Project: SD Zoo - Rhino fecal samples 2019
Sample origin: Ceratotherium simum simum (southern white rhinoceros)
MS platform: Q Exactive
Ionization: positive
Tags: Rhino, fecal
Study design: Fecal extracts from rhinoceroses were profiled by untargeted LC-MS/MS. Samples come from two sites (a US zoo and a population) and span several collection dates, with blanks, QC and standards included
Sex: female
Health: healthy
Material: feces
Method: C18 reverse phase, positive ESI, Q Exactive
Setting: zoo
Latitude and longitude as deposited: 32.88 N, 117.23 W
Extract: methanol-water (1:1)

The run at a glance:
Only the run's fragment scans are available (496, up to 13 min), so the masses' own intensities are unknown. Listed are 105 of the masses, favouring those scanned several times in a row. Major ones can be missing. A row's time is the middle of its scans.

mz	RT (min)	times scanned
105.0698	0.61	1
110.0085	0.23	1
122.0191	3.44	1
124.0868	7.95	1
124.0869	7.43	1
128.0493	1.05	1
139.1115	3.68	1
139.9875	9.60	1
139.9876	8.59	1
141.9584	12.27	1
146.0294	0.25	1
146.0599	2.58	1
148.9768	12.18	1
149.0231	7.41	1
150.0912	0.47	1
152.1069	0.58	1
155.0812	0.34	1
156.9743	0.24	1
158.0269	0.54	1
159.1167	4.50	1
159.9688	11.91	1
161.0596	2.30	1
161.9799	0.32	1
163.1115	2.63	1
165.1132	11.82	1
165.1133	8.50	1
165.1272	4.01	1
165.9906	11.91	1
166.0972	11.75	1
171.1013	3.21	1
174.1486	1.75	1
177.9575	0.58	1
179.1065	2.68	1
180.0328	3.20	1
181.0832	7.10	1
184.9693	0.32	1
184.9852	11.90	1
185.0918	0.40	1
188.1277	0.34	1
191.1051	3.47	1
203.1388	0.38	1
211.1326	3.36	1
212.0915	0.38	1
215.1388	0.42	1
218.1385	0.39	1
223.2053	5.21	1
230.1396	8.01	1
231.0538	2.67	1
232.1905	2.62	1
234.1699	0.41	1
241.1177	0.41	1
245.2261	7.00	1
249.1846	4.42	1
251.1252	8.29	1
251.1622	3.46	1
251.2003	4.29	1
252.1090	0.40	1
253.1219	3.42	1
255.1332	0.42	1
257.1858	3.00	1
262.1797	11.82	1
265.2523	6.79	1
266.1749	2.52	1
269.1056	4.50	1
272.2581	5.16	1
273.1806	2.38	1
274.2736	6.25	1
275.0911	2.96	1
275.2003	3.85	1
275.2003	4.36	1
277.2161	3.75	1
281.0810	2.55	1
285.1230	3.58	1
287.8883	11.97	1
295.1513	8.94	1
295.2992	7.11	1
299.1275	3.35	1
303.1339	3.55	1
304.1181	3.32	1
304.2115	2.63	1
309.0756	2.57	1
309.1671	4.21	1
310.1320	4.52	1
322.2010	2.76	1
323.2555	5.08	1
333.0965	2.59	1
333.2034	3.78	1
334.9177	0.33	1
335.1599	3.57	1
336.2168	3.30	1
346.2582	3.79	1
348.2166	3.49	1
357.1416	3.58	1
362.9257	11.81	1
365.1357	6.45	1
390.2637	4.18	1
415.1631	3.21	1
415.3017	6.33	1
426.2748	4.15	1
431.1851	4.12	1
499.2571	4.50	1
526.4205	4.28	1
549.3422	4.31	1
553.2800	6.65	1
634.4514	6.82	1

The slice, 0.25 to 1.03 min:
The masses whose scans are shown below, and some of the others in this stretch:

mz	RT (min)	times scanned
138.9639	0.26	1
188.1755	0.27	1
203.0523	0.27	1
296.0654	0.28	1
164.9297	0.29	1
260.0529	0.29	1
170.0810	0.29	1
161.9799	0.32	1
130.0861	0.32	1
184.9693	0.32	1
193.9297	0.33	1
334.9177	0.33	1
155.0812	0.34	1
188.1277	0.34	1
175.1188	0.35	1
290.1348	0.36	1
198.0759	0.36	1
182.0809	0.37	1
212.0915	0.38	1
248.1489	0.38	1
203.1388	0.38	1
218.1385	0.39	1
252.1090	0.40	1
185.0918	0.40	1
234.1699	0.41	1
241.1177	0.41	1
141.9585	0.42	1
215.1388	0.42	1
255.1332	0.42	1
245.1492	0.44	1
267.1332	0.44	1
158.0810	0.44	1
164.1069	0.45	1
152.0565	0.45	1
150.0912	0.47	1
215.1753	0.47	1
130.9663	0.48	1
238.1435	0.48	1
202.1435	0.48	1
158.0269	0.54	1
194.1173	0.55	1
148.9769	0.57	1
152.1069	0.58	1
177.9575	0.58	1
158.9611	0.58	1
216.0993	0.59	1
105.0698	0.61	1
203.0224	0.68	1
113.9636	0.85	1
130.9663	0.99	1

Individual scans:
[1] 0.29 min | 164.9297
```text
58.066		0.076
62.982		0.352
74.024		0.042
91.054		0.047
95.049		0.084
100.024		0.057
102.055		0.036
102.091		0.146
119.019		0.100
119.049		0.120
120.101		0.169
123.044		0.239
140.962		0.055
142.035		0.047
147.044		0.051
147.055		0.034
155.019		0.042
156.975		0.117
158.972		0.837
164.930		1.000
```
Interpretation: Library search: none. No confident formula.

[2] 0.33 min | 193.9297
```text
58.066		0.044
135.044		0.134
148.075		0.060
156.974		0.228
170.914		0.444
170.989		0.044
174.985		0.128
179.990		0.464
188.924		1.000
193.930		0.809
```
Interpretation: Likely inorganic or metal-containing ion. Estimated probability 0.80.

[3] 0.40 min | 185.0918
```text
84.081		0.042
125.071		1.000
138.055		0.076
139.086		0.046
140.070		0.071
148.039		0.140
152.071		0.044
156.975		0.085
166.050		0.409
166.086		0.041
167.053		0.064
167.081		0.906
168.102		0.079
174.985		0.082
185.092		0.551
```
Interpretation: Fragment formulas: 167.081 C8H11N2O2+, 125.071 C6H9N2O+. Composition C8H13N2O3+; not identified further. Estimated probability 1.00.

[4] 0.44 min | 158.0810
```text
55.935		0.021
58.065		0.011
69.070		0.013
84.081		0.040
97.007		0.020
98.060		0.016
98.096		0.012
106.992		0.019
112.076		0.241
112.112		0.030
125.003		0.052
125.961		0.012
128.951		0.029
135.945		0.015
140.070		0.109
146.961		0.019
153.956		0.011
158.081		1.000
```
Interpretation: Assigned product ions: 140.070 C7H10NO2+, 112.076 C6H10NO+, 98.060 C5H8NO+, 84.081 C5H10N+, 69.070 C5H9+, 58.065 C3H8N+. C7H12NO3+; most likely C7H11NO3 as [M+H]+. No structure assigned. Estimated probability 0.83.

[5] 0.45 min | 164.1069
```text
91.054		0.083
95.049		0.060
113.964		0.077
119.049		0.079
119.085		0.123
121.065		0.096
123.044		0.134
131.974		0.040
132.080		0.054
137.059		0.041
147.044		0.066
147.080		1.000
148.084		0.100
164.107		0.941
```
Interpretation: Assigned product ions: 147.080 C10H11O+, 121.065 C8H9O+, 119.085 C9H11+. Composition C10H14NO+; not identified further. Estimated probability 0.99.

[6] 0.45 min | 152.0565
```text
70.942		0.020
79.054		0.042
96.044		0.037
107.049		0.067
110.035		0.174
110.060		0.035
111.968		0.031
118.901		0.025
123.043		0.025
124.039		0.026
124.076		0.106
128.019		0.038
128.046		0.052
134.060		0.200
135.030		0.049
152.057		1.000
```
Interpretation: Fragments: 135.030 C5H3N4O+, 110.035 C4H4N3O+. Composition C5H6N5O+; not identified further.

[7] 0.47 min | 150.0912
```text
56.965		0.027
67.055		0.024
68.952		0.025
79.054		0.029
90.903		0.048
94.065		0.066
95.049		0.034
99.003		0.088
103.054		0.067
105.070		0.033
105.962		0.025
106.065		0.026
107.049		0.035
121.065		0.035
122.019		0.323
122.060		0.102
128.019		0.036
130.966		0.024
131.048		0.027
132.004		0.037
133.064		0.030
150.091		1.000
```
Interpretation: Fragment formulas: 122.060 C7H8NO+, 103.054 C8H7+, 94.065 C6H8N+. Composition C9H12NO+; not identified further.

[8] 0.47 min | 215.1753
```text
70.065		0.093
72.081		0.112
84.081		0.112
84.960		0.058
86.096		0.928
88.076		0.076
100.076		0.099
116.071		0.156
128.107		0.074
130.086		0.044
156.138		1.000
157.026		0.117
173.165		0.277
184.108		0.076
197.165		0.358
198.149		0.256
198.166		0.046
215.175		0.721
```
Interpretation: Fragments: 198.149 C11H20NO2+, 197.165 C11H21N2O+, 173.165 C9H21N2O+, 156.138 C9H18NO+, 116.071 C5H10NO2+, 86.096 C5H12N+. Composition C11H23N2O2+; not identified further. Estimated probability 1.00.

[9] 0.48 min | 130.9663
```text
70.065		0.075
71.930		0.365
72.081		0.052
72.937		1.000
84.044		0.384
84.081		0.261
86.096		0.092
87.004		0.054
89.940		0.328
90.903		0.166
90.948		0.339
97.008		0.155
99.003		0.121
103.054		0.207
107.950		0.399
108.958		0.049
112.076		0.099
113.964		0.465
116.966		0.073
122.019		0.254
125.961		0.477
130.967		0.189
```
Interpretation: Probably not a sample metabolite as such: iron adduct ion, FeC2H5NO2+. Estimated probability 0.97.

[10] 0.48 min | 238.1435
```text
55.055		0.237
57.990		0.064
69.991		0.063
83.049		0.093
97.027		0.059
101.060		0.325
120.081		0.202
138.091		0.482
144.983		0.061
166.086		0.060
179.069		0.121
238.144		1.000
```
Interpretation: Assigned ions: 138.091 C8H12NO+, 101.060 C5H9O2+. C13H20NO3+; most likely C13H19NO3 as [M+H]+. No structure assigned. Estimated probability 0.71.
Structure candidates for C13H19NO3 [M+H]+, most likely first: 7-Angelylretronecine, CC=C(C)C(=O)OC1CCN2CC=C(CO)C12: 38% | CC=C(C)C(=O)OCC1=CCN2CCC(O)C12: 7% | CC=C(C)C(=O)OCC1=CCN2CC(O)CC12: 6% | CC=C(C)C(=O)OC1CC2C(CO)=CCN2C1: 5% | not listed: 44%

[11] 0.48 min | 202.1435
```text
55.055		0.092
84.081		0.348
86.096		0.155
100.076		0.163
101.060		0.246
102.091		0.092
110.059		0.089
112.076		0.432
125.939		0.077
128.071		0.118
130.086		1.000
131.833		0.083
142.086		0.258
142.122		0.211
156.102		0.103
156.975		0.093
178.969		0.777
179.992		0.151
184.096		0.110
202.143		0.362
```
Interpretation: Assigned product ions: 142.122 C8H16NO+, 142.086 C7H12NO2+, 130.086 C6H12NO2+, 112.076 C6H10NO+, 101.060 C5H9O2+, 84.081 C5H10N+. C10H20NO3+; most likely C10H19NO3 as [M+H]+. No structure assigned. Estimated probability 0.84.
Structure candidates for C10H19NO3 [M+H]+, most likely first: CC(=O)CC(C)NC(C(=O)O)C(C)C: 30% | not listed: 70%

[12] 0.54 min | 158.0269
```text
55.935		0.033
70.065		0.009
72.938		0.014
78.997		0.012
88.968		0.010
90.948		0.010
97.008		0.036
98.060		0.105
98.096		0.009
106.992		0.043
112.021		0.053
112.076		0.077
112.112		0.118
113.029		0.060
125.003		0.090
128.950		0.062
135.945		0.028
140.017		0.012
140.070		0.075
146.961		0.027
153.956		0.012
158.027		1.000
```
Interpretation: Tentative composition C6H8NO2S+. The call may need more than this one scan.

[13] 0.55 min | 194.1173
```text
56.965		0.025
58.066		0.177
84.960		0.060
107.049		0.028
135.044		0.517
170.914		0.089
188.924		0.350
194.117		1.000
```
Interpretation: Assigned product ions: 135.044 C8H7O2+, 107.049 C7H7O+, 58.066 C3H8N+. [M]+ of C11H16NO2; best candidate, uncertain: (4-carboxyphenyl)methyl-trimethylazanium, C[N+](C)(C)Cc1ccc(C(=O)O)cc1. Estimated probability 0.67. Class: Benzene and substituted derivatives.
Structure candidates for C11H16NO2 [M]+, most likely first: (4-carboxyphenyl)methyl-trimethylazanium, C[N+](C)(C)Cc1ccc(C(=O)O)cc1: 67% | (3-carboxyphenyl)methyl-trimethylazanium, C[N+](C)(C)Cc1cccc(C(=O)O)c1: 3% | not listed: 30%

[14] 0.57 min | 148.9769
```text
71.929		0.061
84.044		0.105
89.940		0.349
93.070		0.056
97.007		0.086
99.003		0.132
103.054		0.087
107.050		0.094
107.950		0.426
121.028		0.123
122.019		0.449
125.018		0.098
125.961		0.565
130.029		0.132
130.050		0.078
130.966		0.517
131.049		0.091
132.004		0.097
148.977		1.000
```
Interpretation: Likely inorganic or metal-containing ion. Estimated probability 0.80.

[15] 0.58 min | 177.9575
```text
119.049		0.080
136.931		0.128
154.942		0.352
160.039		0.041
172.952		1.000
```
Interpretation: Likely inorganic or metal-containing ion. Estimated probability 0.80.

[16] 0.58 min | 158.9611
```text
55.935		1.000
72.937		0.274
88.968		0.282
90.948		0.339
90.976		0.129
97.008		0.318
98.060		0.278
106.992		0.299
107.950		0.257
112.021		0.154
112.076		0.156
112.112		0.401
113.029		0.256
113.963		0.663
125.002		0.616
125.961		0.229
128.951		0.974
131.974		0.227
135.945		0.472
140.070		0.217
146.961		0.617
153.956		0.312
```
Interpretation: Likely inorganic or metal-containing ion. Estimated probability 0.80.

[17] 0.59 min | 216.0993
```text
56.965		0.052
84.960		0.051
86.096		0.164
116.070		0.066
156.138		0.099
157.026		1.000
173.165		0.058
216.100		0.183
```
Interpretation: C11H15NNaO2+; most likely C11H15NO2 as [M+Na]+. No structure assigned. This scan alone may not settle the call. Estimated probability 0.74.

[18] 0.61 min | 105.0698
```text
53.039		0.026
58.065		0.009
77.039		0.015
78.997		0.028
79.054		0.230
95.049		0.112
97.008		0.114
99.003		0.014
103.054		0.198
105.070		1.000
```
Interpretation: Composition C8H9+; not identified further. This scan alone may not settle the call.

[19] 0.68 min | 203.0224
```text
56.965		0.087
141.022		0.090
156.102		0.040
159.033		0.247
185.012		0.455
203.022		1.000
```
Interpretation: Probably not a sample metabolite as such: calcium adduct ion, CaC6H11O5+. Estimated probability 0.77.

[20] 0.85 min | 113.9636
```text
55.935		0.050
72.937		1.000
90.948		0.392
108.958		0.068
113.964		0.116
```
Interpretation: Likely inorganic or metal-containing ion. Estimated probability 0.80.

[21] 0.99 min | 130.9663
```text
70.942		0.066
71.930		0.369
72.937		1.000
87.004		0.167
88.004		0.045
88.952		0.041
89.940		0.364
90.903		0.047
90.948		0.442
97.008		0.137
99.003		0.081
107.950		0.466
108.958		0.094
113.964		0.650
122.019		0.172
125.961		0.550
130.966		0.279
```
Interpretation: Likely inorganic or metal-containing ion. Estimated probability 0.80.

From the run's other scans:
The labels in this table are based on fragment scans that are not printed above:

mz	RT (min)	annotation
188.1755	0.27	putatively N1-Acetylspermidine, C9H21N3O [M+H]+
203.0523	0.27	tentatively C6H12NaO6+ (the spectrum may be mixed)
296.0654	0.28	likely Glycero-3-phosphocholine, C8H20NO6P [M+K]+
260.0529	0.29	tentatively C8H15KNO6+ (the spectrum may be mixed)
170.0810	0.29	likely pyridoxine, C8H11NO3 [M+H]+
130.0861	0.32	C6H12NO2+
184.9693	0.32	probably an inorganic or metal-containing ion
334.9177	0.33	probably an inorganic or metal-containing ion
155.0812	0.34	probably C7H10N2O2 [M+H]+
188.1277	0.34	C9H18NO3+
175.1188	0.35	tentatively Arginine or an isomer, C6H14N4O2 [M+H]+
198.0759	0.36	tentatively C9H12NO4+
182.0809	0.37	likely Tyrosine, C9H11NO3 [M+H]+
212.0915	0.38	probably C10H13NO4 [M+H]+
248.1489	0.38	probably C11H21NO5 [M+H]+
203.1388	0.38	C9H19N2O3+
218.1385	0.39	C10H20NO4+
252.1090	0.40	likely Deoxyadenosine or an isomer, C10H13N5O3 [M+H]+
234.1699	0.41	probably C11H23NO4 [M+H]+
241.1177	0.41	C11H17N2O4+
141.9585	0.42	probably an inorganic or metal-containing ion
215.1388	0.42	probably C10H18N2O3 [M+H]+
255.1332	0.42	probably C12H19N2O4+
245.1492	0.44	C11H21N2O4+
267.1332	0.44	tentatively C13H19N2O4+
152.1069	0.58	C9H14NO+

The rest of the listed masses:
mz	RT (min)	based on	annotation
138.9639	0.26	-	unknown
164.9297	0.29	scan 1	unknown
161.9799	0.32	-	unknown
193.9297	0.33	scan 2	probably an inorganic or metal-containing ion
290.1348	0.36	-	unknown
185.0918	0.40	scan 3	C8H13N2O3+
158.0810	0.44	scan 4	probably C7H11NO3 [M+H]+
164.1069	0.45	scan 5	C10H14NO+
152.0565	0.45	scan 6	probably C5H6N5O+
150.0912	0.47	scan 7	probably C9H12NO+
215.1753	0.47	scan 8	C11H23N2O2+
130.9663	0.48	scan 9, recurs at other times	probably an iron adduct ion (perhaps background, or a peak's tail)
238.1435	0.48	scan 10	probably C13H19NO3 [M+H]+
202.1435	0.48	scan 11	probably C10H19NO3 [M+H]+
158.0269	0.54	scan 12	tentatively C6H8NO2S+
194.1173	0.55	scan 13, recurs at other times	tentatively (4-carboxyphenyl)methyl-trimethylazanium, C11H16NO2 [M]+, usually a lab contaminant (perhaps background, or a peak's tail)
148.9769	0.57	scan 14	probably an inorganic or metal-containing ion
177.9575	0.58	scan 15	probably an inorganic or metal-containing ion
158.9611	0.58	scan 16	probably an inorganic or metal-containing ion
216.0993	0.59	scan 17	probably C11H15NO2 [M+Na]+
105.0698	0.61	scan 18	probably C8H9+
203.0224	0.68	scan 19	probably a calcium adduct ion
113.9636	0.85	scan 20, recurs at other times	probably an inorganic or metal-containing ion (perhaps background, or a peak's tail)
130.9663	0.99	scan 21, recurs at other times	probably an inorganic or metal-containing ion (perhaps background, or a peak's tail)